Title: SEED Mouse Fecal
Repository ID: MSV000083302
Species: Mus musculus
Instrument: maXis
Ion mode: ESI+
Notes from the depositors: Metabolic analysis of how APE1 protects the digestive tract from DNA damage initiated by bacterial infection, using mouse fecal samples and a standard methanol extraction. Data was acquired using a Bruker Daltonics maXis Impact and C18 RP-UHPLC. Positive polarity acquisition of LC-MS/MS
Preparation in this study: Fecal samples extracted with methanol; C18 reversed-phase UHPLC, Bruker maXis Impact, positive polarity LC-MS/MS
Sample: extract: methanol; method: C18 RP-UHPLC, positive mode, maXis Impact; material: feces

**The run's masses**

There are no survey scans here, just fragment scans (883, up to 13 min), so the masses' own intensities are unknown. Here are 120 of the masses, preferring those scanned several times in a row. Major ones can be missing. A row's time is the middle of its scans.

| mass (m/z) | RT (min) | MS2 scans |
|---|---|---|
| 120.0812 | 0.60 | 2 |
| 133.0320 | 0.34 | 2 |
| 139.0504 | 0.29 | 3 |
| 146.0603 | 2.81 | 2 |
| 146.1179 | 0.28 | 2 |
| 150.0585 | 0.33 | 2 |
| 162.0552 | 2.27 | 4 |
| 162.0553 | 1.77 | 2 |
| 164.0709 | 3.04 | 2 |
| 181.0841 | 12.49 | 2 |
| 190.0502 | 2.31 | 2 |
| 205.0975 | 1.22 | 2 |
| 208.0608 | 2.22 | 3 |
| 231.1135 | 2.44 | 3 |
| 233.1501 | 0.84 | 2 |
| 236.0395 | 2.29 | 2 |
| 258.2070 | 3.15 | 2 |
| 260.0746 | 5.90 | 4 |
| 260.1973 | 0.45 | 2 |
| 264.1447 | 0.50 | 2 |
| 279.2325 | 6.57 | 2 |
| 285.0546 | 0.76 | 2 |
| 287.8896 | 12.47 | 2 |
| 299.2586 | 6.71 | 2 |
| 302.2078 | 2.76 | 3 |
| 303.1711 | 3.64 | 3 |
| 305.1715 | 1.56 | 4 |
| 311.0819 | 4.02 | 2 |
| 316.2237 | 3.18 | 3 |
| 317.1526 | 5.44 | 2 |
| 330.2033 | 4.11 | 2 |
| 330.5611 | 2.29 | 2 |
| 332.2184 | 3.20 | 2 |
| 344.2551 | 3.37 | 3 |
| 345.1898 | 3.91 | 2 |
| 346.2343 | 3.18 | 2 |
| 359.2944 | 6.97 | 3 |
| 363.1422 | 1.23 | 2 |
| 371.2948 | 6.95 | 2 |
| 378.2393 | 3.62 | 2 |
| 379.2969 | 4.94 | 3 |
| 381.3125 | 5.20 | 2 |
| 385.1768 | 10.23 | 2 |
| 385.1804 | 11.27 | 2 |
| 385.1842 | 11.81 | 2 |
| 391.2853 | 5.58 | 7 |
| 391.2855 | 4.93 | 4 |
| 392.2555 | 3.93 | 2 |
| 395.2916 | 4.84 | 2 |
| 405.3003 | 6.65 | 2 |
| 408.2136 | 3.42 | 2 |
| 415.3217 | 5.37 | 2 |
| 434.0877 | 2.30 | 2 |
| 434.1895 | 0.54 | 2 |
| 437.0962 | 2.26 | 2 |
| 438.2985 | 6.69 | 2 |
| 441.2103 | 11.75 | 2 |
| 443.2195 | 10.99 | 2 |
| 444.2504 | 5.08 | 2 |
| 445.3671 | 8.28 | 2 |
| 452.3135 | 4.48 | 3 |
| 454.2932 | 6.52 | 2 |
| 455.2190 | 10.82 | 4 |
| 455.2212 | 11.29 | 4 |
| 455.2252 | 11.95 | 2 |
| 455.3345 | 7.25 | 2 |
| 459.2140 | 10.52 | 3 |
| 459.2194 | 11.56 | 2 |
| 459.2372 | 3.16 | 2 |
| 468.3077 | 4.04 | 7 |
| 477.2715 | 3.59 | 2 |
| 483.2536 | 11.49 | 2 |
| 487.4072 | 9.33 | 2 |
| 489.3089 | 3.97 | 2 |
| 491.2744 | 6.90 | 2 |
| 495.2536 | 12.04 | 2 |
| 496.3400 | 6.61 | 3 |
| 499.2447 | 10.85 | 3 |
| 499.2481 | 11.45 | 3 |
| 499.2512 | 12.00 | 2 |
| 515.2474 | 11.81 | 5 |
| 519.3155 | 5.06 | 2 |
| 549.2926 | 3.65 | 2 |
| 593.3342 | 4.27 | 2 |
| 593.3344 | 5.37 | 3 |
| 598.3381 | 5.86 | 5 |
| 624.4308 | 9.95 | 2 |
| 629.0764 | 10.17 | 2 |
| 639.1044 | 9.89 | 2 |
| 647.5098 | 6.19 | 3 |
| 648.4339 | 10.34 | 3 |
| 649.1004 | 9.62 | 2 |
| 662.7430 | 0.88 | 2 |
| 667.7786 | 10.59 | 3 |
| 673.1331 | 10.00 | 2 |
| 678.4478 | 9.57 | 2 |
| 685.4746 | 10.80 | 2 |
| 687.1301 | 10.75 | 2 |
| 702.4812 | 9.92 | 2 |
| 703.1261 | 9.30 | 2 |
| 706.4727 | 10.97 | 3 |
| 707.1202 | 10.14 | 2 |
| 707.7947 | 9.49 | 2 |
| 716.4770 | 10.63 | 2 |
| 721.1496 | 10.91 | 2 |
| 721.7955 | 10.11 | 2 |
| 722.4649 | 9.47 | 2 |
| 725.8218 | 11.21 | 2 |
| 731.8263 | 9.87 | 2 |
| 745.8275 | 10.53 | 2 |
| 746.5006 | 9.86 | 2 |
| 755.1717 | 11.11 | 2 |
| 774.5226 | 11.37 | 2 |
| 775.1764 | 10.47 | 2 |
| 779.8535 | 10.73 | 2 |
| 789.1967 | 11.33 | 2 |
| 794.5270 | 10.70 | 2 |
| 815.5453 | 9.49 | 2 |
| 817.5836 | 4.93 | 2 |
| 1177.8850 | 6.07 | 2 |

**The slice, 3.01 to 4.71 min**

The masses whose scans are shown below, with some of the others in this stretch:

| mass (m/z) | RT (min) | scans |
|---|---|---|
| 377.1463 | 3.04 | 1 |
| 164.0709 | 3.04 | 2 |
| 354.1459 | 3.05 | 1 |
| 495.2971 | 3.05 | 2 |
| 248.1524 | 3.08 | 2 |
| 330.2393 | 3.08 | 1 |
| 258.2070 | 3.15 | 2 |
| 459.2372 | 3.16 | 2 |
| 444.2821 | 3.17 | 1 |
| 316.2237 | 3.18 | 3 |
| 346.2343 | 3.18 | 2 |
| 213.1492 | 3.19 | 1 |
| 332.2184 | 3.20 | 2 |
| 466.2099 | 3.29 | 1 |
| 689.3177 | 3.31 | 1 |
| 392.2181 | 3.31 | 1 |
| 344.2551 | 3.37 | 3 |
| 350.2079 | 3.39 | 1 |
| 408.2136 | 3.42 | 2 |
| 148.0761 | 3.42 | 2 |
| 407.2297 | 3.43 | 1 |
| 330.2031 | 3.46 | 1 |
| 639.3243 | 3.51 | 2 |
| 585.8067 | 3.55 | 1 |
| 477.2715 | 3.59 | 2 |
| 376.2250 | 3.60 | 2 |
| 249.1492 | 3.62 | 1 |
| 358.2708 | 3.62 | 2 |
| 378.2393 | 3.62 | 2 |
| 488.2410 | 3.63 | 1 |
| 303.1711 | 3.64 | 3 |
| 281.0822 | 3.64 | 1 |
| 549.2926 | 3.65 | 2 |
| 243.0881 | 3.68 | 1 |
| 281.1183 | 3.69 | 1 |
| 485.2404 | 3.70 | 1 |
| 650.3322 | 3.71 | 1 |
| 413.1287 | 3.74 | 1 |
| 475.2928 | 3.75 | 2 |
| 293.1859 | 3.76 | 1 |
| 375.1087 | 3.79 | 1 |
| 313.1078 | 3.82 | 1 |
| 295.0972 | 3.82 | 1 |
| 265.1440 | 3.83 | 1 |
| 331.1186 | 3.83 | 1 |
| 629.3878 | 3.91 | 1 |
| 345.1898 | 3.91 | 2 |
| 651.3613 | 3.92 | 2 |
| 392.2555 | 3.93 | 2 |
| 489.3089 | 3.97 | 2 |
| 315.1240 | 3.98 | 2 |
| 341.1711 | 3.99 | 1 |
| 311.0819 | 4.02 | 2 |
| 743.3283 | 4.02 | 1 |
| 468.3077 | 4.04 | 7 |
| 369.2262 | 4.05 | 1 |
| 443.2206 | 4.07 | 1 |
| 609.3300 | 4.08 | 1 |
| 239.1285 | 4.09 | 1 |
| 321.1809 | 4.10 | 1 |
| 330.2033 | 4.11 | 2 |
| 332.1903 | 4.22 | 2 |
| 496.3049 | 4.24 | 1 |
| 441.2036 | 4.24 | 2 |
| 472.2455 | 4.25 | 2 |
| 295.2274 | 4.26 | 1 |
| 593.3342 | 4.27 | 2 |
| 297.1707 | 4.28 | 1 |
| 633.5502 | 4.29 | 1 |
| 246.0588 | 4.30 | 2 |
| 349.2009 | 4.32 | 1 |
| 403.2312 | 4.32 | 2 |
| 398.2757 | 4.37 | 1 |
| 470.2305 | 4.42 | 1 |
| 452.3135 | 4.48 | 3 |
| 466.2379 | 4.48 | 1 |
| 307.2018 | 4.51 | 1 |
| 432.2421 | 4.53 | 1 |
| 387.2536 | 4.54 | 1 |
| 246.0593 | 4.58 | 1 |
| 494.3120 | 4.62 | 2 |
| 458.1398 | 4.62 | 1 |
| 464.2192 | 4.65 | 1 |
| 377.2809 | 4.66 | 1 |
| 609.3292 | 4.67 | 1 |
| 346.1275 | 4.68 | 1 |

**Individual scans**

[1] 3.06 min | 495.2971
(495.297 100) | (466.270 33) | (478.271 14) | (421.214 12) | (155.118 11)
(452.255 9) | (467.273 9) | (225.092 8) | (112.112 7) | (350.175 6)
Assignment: Likely formula C28H38N4O4 ([M+H]+, ion C28H39N4O4+). Likely class: Macrolactams.
Annotated peaks:
m/z 495.297 C28H39N4O4+ precursor
m/z 478.271 C28H36N3O4+ (loss of NH3)
m/z 466.270 C27H36N3O4+ (loss of CH3N)
m/z 452.255 C26H34N3O4+ (loss of C2H5N)
m/z 421.214 C25H29N2O4+ (loss of C3H10N2)
m/z 350.175 C20H22N4O2+•
m/z 225.092 C15H13O2+
m/z 155.118 C8H15N2O+
m/z 112.112 C7H14N+
Candidates for C28H38N4O4 [M+H]+, with the chance of each:
O=C1CC2NCCCNCCCCN(CCCN1)C(=O)CCc1ccc(O)c(c1)Oc1ccc2cc1 (in silico), p=0.17
none of these, p=0.83

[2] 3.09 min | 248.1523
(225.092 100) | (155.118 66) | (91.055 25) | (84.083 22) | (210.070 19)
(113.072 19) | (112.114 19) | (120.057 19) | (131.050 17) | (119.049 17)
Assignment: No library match. No confident formula.

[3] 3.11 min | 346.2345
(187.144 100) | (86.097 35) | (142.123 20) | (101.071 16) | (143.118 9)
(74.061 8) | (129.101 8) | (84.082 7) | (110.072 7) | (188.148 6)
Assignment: Likely formula C16H31N3O5 ([M+H]+, ion C16H32N3O5+). Likely class: Polypeptides.
Annotated peaks:
m/z 187.144 C9H19N2O2+
m/z 143.118 C7H15N2O+
m/z 142.123 C8H16NO+
m/z 110.072 C5H8N3+
m/z 101.071 C4H9N2O+
m/z 86.097 C5H12N+
m/z 84.082 C5H10N+
m/z 74.061 C3H8NO+
Candidates for C16H31N3O5 [M+H]+, with the chance of each:
Thr-Ile-Leu, CCC(C)C(NC(=O)C(N)C(C)O)C(=O)NC(CC(C)C)C(=O)O, p=0.10
Thr-Ile-Ile, CCC(C)C(NC(=O)C(NC(=O)C(N)C(C)O)C(C)CC)C(=O)O, p=0.08
Thr-Leu-Ile, CCC(C)C(NC(=O)C(CC(C)C)NC(=O)C(N)C(C)O)C(=O)O, p=0.05
Thr-Leu-Leu, CC(C)CC(NC(=O)C(CC(C)C)NC(=O)C(N)C(C)O)C(=O)O, p=0.04
none of these, p=0.73

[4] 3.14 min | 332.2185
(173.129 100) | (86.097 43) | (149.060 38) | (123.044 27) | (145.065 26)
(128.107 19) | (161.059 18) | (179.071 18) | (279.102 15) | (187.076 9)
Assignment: Tentatively Ser-Ile-Ile, CCC(C)C(NC(=O)C(NC(=O)C(N)CO)C(C)CC)C(=O)O or a related isomer (C15H29N3O5, [M+H]+). Likely class: Carboxylic acids and derivatives.
Annotated peaks:
m/z 179.071 C10H11O3+
m/z 173.129 C8H17N2O2+
m/z 161.059 C8H7N3O+•
m/z 149.060 C9H9O2+
m/z 145.065 C10H9O+
m/z 128.107 C7H14NO+
m/z 86.097 C5H12N+
Candidates for C15H29N3O5 [M+H]+, with the chance of each:
Ser-Ile-Ile, CCC(C)C(NC(=O)C(NC(=O)C(N)CO)C(C)CC)C(=O)O, p=0.08
Ser-Leu-Leu, CC(C)CC(NC(=O)C(CC(C)C)NC(=O)C(N)CO)C(=O)O, p=0.04
Ser-Ile-Leu, CCC(C)C(NC(=O)C(N)CO)C(=O)NC(CC(C)C)C(=O)O, p=0.03
none of these, p=0.85

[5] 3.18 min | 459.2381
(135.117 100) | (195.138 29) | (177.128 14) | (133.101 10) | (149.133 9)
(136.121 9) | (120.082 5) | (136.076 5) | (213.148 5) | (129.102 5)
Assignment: Best ion formula, uncertain: C26H35O7+.
Annotated peaks:
m/z 213.148 C12H21O3+
m/z 195.138 C12H19O2+
m/z 177.128 C12H17O+
m/z 149.133 C11H17+
m/z 135.117 C10H15+
m/z 133.101 C10H13+

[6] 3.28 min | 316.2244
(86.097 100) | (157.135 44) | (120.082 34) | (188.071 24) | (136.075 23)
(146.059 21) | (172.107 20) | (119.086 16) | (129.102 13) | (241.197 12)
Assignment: Best ion formula, uncertain: C15H30N3O4+. This scan alone may not settle the call.
Annotated peaks:
m/z 157.135 C8H17N2O+
m/z 136.075 C8H10NO+
m/z 120.082 C8H10N+
m/z 119.086 C9H11+
m/z 86.097 C5H12N+

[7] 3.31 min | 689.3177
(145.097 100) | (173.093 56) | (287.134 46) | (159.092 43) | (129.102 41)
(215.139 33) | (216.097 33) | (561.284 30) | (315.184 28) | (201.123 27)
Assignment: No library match. No confident formula. Low-mass fragments fit 173.093 C7H13N2O3+, 159.092 C10H11N2+, 145.097 C6H13N2O2+. Often a marker: 159.092 (tryptophan immonium); isomers are possible.

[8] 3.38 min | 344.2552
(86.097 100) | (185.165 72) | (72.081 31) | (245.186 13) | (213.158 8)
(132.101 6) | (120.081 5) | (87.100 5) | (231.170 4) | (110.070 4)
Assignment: Likely formula C17H33N3O4 ([M+H]+, ion C17H34N3O4+). Likely class: Polypeptides.
Annotated peaks:
m/z 245.186 C12H25N2O3+ (loss of C5H9NO)
m/z 231.170 C11H23N2O3+
m/z 185.165 C10H21N2O+
m/z 120.081 C8H10N+
m/z 86.097 C5H12N+
m/z 72.081 C4H10N+
Candidates for C17H33N3O4 [M+H]+, with the chance of each:
Val-Ile-Ile, CCC(C)C(NC(=O)C(NC(=O)C(N)C(C)C)C(C)CC)C(=O)O, p=0.06
Val-Ile-Leu, CCC(C)C(NC(=O)C(N)C(C)C)C(=O)NC(CC(C)C)C(=O)O, p=0.04
Val-Leu-Ile, CCC(C)C(NC(=O)C(CC(C)C)NC(=O)C(N)C(C)C)C(=O)O, p=0.03
none of these, p=0.87

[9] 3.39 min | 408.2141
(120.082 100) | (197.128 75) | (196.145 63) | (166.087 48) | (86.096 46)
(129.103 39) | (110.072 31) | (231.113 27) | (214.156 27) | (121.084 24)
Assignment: Likely formula C20H29N3O6 ([M+H]+, ion C20H30N3O6+). Likely class: Polypeptides. This scan alone may not settle the call.
Annotated peaks:
m/z 231.113 C13H15N2O2+
m/z 214.156 C10H20N3O2+
m/z 197.128 C10H17N2O2+
m/z 196.145 C10H18N3O+
m/z 166.087 C9H12NO2+
m/z 129.103 C6H13N2O+
m/z 120.082 C8H10N+
m/z 110.072 C5H8N3+
m/z 86.096 C5H12N+
Candidates for C20H29N3O6 [M+H]+, with the chance of each:
Glu-Leu-Phe, CC(C)CC(NC(=O)C(N)CCC(=O)O)C(=O)NC(Cc1ccccc1)C(=O)O, p=0.29
Glu-Ile-Phe, CCC(C)C(NC(=O)C(N)CCC(=O)O)C(=O)NC(Cc1ccccc1)C(=O)O, p=0.23
none of these, p=0.48

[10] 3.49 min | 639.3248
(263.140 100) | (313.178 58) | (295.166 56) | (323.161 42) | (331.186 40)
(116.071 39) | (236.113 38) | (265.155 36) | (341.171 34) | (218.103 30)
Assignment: Best ion formula, uncertain: C30H47N4O11+.
Annotated peaks:
m/z 341.171 C16H25N2O6+
m/z 323.161 C16H23N2O5+
m/z 313.178 C15H25N2O5+
m/z 295.166 C15H23N2O4+
m/z 265.155 C14H21N2O3+
m/z 263.140 C14H19N2O3+
m/z 236.113 C9H18NO6+
m/z 218.103 C9H16NO5+
m/z 116.071 C5H10NO2+
Candidates for C30H46N4O11 [M+H]+, with the chance of each:
CC(C)CC(NC(=O)C(NCC(=O)C(O)C(O)C(O)CO)C(C)O)C(=O)NC(Cc1ccccc1)C(=O)N1CCCC1C(=O)O (in silico), p=0.14
none of these, p=0.86

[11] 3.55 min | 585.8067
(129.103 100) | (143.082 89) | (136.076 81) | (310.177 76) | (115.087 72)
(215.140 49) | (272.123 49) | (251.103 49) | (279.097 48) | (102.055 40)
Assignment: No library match. No confident formula. Low-mass fragments fit 143.082 C6H11N2O2+, 136.076 C8H10NO+, 129.103 C6H13N2O+, 115.087 C5H11N2O+, 102.055 C4H8NO2+. Often a marker: 136.076 (tyrosine immonium); isomers are possible.

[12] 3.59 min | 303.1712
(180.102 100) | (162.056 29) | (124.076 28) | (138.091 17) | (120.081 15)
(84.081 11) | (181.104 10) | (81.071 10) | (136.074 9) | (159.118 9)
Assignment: Best ion formula, uncertain: C17H23N2O3+.
Annotated peaks:
m/z 180.102 C10H14NO2+
m/z 162.056 C9H8NO2+
m/z 159.118 C12H15+
m/z 138.091 C8H12NO+
m/z 124.076 C7H10NO+
m/z 120.081 C8H10N+
m/z 84.081 C5H10N+
m/z 81.071 C6H9+

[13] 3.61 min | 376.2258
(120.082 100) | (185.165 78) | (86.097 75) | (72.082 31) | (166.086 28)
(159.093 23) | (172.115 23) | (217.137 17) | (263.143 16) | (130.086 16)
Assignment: Best ion formula, uncertain: C17H34N3O4S+. This scan alone may not settle the call.
Annotated peaks:
m/z 263.143 C11H23N2O3S+
m/z 217.137 C10H21N2OS+
m/z 185.165 C10H21N2O+
m/z 166.086 C9H12NO2+
m/z 130.086 C6H12NO2+
m/z 120.082 C8H10N+
m/z 86.097 C5H12N+

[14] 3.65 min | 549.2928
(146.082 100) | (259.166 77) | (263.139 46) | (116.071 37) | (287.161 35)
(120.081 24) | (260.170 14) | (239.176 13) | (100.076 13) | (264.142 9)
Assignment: Best ion formula, uncertain: C27H41N4O8+.
Annotated peaks:
m/z 287.161 C13H23N2O5+
m/z 263.139 C14H19N2O3+
m/z 259.166 C12H23N2O4+
m/z 239.176 C13H23N2O2+
m/z 146.082 C6H12NO3+
m/z 120.081 C8H10N+
m/z 116.071 C5H10NO2+
m/z 100.076 C5H10NO+

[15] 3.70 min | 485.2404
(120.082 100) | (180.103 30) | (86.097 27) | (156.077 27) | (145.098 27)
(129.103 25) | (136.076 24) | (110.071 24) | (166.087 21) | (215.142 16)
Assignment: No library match. No confident formula. Low-mass fragments fit 145.098 C6H13N2O2+, 136.076 C8H10NO+, 129.103 C6H13N2O+, 86.097 C5H12N+. Often a marker: 136.076 (tyrosine immonium), 86.097 (leucine or isoleucine immonium); isomers are possible.

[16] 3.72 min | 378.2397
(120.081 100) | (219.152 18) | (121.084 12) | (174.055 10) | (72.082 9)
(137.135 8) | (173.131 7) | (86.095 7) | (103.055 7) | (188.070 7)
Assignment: Likely formula C20H31N3O4 ([M+H]+, ion C20H32N3O4+).
Annotated peaks:
m/z 174.055 C10H8NO2+
m/z 120.081 C8H10N+
m/z 103.055 C8H7+
m/z 72.082 C4H10N+
Candidates for C20H31N3O4 [M+H]+, with the chance of each:
Phe-Val-Ile, CCC(C)C(NC(=O)C(NC(=O)C(N)Cc1ccccc1)C(C)C)C(=O)O, p=0.23
Phe-Val-Leu, CC(C)CC(NC(=O)C(NC(=O)C(N)Cc1ccccc1)C(C)C)C(=O)O, p=0.10
Phe-Ile-Val, CCC(C)C(NC(=O)C(N)Cc1ccccc1)C(=O)NC(C(=O)O)C(C)C, p=0.05
Val-Phe-Ile, CCC(C)C(NC(=O)C(Cc1ccccc1)NC(=O)C(N)C(C)C)C(=O)O, p=0.03
none of these, p=0.59

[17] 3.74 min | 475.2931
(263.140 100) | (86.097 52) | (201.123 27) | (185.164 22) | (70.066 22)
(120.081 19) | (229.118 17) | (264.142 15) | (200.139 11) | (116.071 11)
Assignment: Likely formula C25H38N4O5 ([M+H]+, ion C25H39N4O5+). Likely class: Polypeptides.
Annotated peaks:
m/z 263.140 C14H19N2O3+
m/z 229.118 C10H17N2O4+
m/z 120.081 C8H10N+
m/z 116.071 C5H10NO2+
m/z 86.097 C5H12N+
m/z 70.066 C4H8N+

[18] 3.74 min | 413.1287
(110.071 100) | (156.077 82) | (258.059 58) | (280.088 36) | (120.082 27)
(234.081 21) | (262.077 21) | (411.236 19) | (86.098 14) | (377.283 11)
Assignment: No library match. No confident formula. Low-mass fragments fit 156.077 C6H10N3O2+, 120.082 C8H10N+, 110.071 C5H8N3+. Often a marker: 120.082 (phenylalanine immonium), 110.071 (histidine immonium); isomers are possible.

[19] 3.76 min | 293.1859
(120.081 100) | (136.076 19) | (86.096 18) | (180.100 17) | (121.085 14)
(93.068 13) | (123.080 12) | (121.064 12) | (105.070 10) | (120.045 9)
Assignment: Likely formula C16H24N2O3 ([M+H]+, ion C16H25N2O3+). Likely class: Carboxylic acids and derivatives.
Annotated peaks:
m/z 136.076 C8H10NO+
m/z 123.080 C8H11O+
m/z 121.064 C8H9O+
m/z 120.081 C8H10N+
m/z 120.045 C7H6NO+
m/z 105.070 C8H9+
m/z 86.096 C5H12N+
Candidates for C16H24N2O3 [M+H]+, with the chance of each:
COC(=O)C(Cc1ccccc1)NC(=O)C(N)CC(C)C, p=0.39
COC(=O)C(CC(C)C)NC(=O)C(N)Cc1ccccc1, p=0.17
none of these, p=0.44

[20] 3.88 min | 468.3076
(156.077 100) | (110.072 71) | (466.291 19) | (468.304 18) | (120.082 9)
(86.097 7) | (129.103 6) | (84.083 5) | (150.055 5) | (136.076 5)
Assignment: Best ion formula, uncertain: C24H42N3O6+.
Annotated peaks:
m/z 468.304 C24H42N3O6+ precursor
m/z 156.077 C6H10N3O2+
m/z 150.055 C8H8NO2+
m/z 136.076 C8H10NO+
m/z 129.103 C6H13N2O+
m/z 120.082 C8H10N+
m/z 110.072 C5H8N3+
m/z 86.097 C5H12N+

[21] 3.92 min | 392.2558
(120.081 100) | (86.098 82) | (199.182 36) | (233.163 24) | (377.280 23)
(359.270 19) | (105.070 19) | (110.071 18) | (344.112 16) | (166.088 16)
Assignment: Likely formula C21H33N3O4 ([M+H]+, ion C21H34N3O4+). This scan alone may not settle the call.
Annotated peaks:
m/z 199.182 C11H23N2O+
m/z 120.081 C8H10N+
m/z 110.071 C5H8N3+
m/z 105.070 C8H9+
Candidates for C21H33N3O4 [M+H]+, with the chance of each:
Leu-Phe-Leu, CC(C)CC(N)C(=O)NC(Cc1ccccc1)C(=O)NC(CC(C)C)C(=O)O, p=0.09
Leu-Leu-Phe, CC(C)CC(N)C(=O)NC(CC(C)C)C(=O)NC(Cc1ccccc1)C(=O)O, p=0.07
Leu-Phe-Ile, CCC(C)C(NC(=O)C(Cc1ccccc1)NC(=O)C(N)CC(C)C)C(=O)O, p=0.03
none of these, p=0.81

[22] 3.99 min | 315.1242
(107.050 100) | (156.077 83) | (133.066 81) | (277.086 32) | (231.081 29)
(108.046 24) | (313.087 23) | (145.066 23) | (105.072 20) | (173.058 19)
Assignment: Best ion formula, uncertain: C18H19O5+. This scan alone may not settle the call.

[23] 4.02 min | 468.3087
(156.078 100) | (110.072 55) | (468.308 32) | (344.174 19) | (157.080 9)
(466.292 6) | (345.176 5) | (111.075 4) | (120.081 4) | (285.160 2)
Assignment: Best ion formula, uncertain: C24H42N3O6+. This scan alone may not settle the call.
Annotated peaks:
m/z 468.308 C24H42N3O6+ precursor
m/z 156.078 C6H10N3O2+
m/z 110.072 C5H8N3+

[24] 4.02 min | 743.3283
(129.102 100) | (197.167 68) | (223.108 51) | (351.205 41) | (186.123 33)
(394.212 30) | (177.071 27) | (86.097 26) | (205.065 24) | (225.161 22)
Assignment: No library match. No confident formula. Low-mass fragments fit 86.097 C5H12N+. Often a marker: 86.097 (leucine or isoleucine immonium); isomers are possible.

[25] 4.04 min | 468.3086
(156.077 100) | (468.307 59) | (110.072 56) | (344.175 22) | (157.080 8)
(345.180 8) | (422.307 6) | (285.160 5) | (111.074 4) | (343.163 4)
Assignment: Best ion formula, uncertain: C24H42N3O6+. This scan alone may not settle the call.
Annotated peaks:
m/z 468.307 C24H42N3O6+ precursor
m/z 156.077 C6H10N3O2+
m/z 110.072 C5H8N3+

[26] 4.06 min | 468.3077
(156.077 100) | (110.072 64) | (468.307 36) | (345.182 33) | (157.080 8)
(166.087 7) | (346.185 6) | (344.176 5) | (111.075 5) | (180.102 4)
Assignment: Likely formula C24H41N3O6 ([M+H]+, ion C24H42N3O6+). This scan alone may not settle the call.
Annotated peaks:
m/z 468.307 C24H42N3O6+ precursor
m/z 180.102 C10H14NO2+
m/z 166.087 C9H12NO2+
m/z 156.077 C6H10N3O2+
m/z 110.072 C5H8N3+

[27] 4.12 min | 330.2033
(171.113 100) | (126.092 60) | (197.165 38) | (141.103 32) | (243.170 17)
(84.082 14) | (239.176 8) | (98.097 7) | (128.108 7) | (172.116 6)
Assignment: Composition C15H28N3O5+; not identified further.
Annotated peaks:
m/z 239.176 C13H23N2O2+ (loss of C2H5NO3)
m/z 197.165 C11H21N2O+
m/z 171.113 C8H15N2O2+
m/z 141.103 C7H13N2O+
m/z 128.108 C7H14NO+
m/z 126.092 C7H12NO+
m/z 98.097 C6H12N+
m/z 84.082 C5H10N+

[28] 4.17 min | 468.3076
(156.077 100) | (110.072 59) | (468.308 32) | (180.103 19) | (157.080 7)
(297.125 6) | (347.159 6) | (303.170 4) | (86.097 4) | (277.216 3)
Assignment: Best ion formula, uncertain: C24H42N3O6+. This scan alone may not settle the call.
Annotated peaks:
m/z 468.308 C24H42N3O6+ precursor
m/z 180.103 C10H14NO2+
m/z 156.077 C6H10N3O2+
m/z 110.072 C5H8N3+

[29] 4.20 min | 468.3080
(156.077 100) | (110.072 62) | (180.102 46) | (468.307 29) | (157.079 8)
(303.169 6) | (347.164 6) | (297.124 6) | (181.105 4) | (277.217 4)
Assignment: Best ion formula, uncertain: C24H42N3O6+. This scan alone may not settle the call.
Annotated peaks:
m/z 468.307 C24H42N3O6+ precursor
m/z 277.217 C18H29O2+
m/z 180.102 C10H14NO2+
m/z 156.077 C6H10N3O2+
m/z 110.072 C5H8N3+

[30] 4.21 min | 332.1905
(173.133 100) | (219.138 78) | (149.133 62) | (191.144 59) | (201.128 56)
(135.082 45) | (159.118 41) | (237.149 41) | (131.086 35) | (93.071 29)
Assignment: Composition C16H30NO4S+; not identified further.
Annotated peaks:
m/z 237.149 C14H21O3+
m/z 219.138 C14H19O2+
m/z 201.128 C14H17O+
m/z 191.144 C13H19O+
m/z 173.133 C13H17+
m/z 159.118 C12H15+
m/z 149.133 C11H17+
m/z 135.082 C9H11O+
m/z 131.086 C10H11+
m/z 93.071 C7H9+

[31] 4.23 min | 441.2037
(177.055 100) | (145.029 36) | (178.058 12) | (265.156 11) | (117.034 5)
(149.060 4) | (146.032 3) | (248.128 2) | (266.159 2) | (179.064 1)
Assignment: C24H28N2O6, seen as [M+H]+. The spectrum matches Diferuloyl putrescine, COc1cc(C=CC(=O)NCCCCNC(=O)C=Cc2ccc(O)c(OC)c2)ccc1O (MSI level 2).
Annotated peaks:
m/z 265.156 C14H21N2O3+
m/z 177.055 C10H9O3+ feruloyl acylium
m/z 149.060 C9H9O2+
m/z 145.029 C9H5O2+
m/z 117.034 C8H5O+

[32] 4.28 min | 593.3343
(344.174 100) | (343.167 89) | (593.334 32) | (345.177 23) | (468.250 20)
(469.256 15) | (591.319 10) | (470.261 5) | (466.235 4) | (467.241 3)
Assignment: Likely formula C33H44N4O6 ([M+H]+, ion C33H45N4O6+). Likely class: Tetrapyrroles and derivatives.
Annotated peaks:
m/z 593.334 C33H45N4O6+ precursor
m/z 468.250 C26H34N3O5+
m/z 344.174 C19H24N2O4+•
m/z 343.167 C19H23N2O4+
Candidates for C33H44N4O6 [M+H]+, with the chance of each:
CCC1=C(C)C(=O)NC1CC1=NC(=Cc2[nH]c(CC3NC(=O)C(CC)C3C)c(C)c2CCC(=O)O)C(CCC(=O)O)=C1C (in silico), p=0.12
CCC=C(C)C(Cc1[nH]c(C=C2N=C(CC3NC(=O)C(C)=C3CC)C(C)=C2CCC(=O)O)c(CCC(=O)O)c1C)NC=O, p=0.04
none of these, p=0.84

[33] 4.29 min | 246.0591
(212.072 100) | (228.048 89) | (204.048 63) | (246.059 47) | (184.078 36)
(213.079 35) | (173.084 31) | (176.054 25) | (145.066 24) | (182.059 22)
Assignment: Likely formula C13H11NO2S ([M+H]+, ion C13H12NO2S+).
Annotated peaks:
m/z 246.059 C13H12NO2S+ precursor
m/z 228.048 C13H10NOS+ (loss of H2O)
m/z 213.079 C13H11NO2+•
m/z 212.072 C13H10NO2+ (loss of H2S)
m/z 204.048 C11H10NOS+ (loss of C2H2O)
m/z 176.054 C10H10NS+ (loss of C3H2O2)
m/z 173.084 C11H11NO+•
m/z 145.066 C10H9O+

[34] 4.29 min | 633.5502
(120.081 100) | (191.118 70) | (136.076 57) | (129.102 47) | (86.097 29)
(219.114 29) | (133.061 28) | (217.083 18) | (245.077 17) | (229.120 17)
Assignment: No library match. No confident formula. Low-mass fragments fit 136.076 C8H10NO+, 129.102 C6H13N2O+, 120.081 C8H10N+. Often a marker: 136.076 (tyrosine immonium), 120.081 (phenylalanine immonium); isomers are possible.

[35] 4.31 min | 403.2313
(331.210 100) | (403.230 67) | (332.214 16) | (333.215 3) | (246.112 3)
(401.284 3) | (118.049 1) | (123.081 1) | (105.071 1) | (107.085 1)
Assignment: Likely formula C18H36O8 ([M+Na]+, ion C18H36NaO8+).
Annotated peaks:
m/z 403.230 C18H36NaO8+ precursor
m/z 331.210 C15H32NaO6+ (loss of C3H4O2)

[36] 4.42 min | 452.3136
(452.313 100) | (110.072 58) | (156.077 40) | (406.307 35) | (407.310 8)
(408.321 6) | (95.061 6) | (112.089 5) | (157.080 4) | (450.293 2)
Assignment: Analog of FA 18:2 amide of histidine; mass difference +34.0055, +H2O2. Formula C24H41N3O5, [M+H]+. The link is tentative.
Annotated peaks:
m/z 452.313 C24H42N3O5+ precursor
m/z 406.307 C23H40N3O3+ (loss of CH2O2)
m/z 156.077 C6H10N3O2+
m/z 110.072 C5H8N3+
m/z 95.061 C5H7N2+

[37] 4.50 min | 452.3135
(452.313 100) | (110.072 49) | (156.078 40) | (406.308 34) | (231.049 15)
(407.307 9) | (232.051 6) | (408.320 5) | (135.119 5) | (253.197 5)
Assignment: Best ion formula, uncertain: C24H42N3O5+.
Annotated peaks:
m/z 452.313 C24H42N3O5+ precursor
m/z 406.308 C23H40N3O3+ (loss of CH2O2)
m/z 156.078 C6H10N3O2+
m/z 110.072 C5H8N3+
Candidates for C24H41N3O5 [M+H]+, with the chance of each:
O=C(O)CCCCCCCCCCCCCCCCC(=O)NC(Cc1cnc[nH]1)C(=O)O (in silico), p=0.11
none of these, p=0.89

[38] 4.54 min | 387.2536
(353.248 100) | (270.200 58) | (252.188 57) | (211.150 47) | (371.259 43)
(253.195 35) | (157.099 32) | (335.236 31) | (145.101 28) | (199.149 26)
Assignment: Best ion formula, uncertain: C24H35O4+.
Annotated peaks:
m/z 270.200 C19H26O+•
m/z 253.195 C19H25+
m/z 252.188 C19H24+•
m/z 211.150 C16H19+
m/z 199.149 C15H19+
m/z 145.101 C11H13+

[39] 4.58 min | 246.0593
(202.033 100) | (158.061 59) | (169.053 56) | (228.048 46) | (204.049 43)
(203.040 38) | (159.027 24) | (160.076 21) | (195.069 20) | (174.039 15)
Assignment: Composition C13H12NO2S+; not identified further.
Annotated peaks:
m/z 228.048 C13H10NOS+ (loss of H2O)
m/z 204.049 C11H10NOS+ (loss of C2H2O)
m/z 203.040 C11H9NOS+•
m/z 202.033 C11H8NOS+ (loss of C2H4O)
m/z 195.069 C13H9NO+•
m/z 174.039 C10H8NS+ (loss of C3H4O2)
m/z 169.053 C11H7NO+•
m/z 160.076 C10H10NO+ (loss of C3H2OS)
m/z 159.027 C10H7S+ (loss of C3H5NO2)
m/z 158.061 C10H8NO+ (loss of C3H4OS)

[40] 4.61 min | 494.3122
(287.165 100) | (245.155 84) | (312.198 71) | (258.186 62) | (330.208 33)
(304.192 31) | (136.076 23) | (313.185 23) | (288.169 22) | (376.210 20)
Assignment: Likely formula C27H43NO7 ([M+H]+, ion C27H44NO7+).
Annotated peaks:
m/z 330.208 C20H28NO3+
m/z 304.192 C18H26NO3+
m/z 287.165 C18H23O3+
m/z 258.186 C17H24NO+
m/z 245.155 C16H21O2+
m/z 136.076 C8H10NO+

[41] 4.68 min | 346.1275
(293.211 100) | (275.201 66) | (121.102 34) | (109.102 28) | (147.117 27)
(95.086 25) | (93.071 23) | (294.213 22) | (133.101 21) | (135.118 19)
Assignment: Best ion formula, uncertain: C18H20NO6+. The call may need more than this one scan.
Annotated peaks:
m/z 147.117 C11H15+
m/z 135.118 C10H15+
m/z 133.101 C10H13+
m/z 121.102 C9H13+
m/z 109.102 C8H13+
m/z 95.086 C7H11+
m/z 93.071 C7H9+

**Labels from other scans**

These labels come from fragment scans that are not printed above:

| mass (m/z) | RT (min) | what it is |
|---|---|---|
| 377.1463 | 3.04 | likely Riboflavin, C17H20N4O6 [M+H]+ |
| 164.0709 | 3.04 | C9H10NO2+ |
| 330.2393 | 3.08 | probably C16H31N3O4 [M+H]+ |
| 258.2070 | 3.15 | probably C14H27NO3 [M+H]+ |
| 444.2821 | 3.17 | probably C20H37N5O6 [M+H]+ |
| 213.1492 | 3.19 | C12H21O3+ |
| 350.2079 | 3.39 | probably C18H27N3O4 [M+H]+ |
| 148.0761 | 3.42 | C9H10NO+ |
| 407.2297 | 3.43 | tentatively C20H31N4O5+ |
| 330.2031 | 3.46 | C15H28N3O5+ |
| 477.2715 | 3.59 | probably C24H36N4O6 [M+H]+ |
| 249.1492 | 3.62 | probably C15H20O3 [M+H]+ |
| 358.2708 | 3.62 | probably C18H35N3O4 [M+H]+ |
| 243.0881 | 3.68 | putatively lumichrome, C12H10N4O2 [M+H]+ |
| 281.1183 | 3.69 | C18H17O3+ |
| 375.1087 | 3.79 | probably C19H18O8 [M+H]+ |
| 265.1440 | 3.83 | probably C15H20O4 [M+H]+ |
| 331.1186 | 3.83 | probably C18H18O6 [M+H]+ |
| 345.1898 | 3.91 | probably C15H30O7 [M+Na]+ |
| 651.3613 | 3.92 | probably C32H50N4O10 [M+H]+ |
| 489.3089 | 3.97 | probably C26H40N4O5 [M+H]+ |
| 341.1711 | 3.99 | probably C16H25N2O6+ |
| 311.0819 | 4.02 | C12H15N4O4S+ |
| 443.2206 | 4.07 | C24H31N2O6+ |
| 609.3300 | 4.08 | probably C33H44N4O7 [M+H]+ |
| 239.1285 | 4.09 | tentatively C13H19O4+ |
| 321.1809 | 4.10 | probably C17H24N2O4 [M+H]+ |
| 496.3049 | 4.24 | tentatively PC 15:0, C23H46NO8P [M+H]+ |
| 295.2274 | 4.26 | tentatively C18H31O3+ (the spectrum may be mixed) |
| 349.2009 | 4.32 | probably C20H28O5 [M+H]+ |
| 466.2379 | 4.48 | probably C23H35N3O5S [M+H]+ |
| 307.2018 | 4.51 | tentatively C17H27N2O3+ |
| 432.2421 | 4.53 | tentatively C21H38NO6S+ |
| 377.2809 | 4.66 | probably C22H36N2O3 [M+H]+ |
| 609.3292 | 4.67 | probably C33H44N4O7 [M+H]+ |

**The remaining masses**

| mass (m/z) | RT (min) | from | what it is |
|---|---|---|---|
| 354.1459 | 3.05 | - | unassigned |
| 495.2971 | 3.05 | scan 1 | probably C28H38N4O4 [M+H]+ |
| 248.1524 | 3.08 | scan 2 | unassigned |
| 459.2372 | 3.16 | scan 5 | tentatively C26H35O7+ |
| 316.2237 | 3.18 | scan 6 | tentatively C15H30N3O4+ |
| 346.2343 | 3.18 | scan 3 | probably C16H31N3O5 [M+H]+ |
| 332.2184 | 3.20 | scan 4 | tentatively Ser-Ile-Ile or an isomer, C15H29N3O5 [M+H]+ |
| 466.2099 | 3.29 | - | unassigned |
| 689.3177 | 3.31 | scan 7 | unassigned |
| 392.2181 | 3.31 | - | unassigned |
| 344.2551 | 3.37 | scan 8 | probably C17H33N3O4 [M+H]+ |
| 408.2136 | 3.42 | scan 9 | probably C20H29N3O6 [M+H]+ |
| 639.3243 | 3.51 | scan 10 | tentatively C30H47N4O11+ |
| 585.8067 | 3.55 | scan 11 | unassigned |
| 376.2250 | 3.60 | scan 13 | tentatively C17H34N3O4S+ |
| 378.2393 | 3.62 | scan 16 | probably C20H31N3O4 [M+H]+ |
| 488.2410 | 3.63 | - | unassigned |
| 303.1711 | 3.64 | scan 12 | tentatively C17H23N2O3+ |
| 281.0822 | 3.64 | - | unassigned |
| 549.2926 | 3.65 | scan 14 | tentatively C27H41N4O8+ |
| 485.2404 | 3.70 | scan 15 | unassigned |
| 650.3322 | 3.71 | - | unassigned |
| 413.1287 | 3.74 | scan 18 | unassigned |
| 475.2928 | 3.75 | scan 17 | probably C25H38N4O5 [M+H]+ |
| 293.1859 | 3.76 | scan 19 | probably C16H24N2O3 [M+H]+ |
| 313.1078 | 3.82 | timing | probably [M+H-H2O]+ of the molecule that gives 331.1186 (C18H18O6) |
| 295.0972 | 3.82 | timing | probably [M+H-2H2O]+ of the molecule that gives 331.1186 (C18H18O6) |
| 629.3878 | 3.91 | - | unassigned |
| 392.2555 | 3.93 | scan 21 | probably C21H33N3O4 [M+H]+ |
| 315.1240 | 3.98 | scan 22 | tentatively C18H19O5+ |
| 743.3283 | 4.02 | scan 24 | unassigned |
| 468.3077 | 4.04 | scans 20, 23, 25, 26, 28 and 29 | probably C24H41N3O6 [M+H]+ |
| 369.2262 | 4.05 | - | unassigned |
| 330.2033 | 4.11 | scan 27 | C15H28N3O5+ |
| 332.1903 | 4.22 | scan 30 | C16H30NO4S+ |
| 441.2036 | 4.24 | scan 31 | putatively Diferuloyl putrescine, C24H28N2O6 [M+H]+ |
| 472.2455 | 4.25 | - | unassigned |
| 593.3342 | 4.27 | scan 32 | probably C33H44N4O6 [M+H]+ |
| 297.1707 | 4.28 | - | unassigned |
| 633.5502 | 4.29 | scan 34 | unassigned |
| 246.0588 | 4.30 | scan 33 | probably C13H11NO2S [M+H]+ |
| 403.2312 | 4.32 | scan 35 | probably C18H36O8 [M+Na]+ |
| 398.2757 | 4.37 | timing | probably [M+NH4]+ of the molecule that gives 403.2312 (C18H36O8) |
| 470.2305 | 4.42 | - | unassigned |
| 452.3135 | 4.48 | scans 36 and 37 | probably C24H41N3O5 [M+H]+ |
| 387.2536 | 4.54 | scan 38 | tentatively C24H35O4+ |
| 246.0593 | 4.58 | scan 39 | C13H12NO2S+ |
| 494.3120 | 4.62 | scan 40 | probably C27H43NO7 [M+H]+ |
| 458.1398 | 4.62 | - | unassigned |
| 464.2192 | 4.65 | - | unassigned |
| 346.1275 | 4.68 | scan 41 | tentatively C18H20NO6+ |

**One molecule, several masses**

- At 3.83 min, 3 masses probably come from one molecule, C18H18O6: 331.1186 [M+H]+, 313.1078 [M+H-H2O]+ and 295.0972 [M+H-2H2O]+.
- At 4.32 min, 2 masses probably come from one molecule, C18H36O8: 403.2312 [M+Na]+ and 398.2757 [M+NH4]+.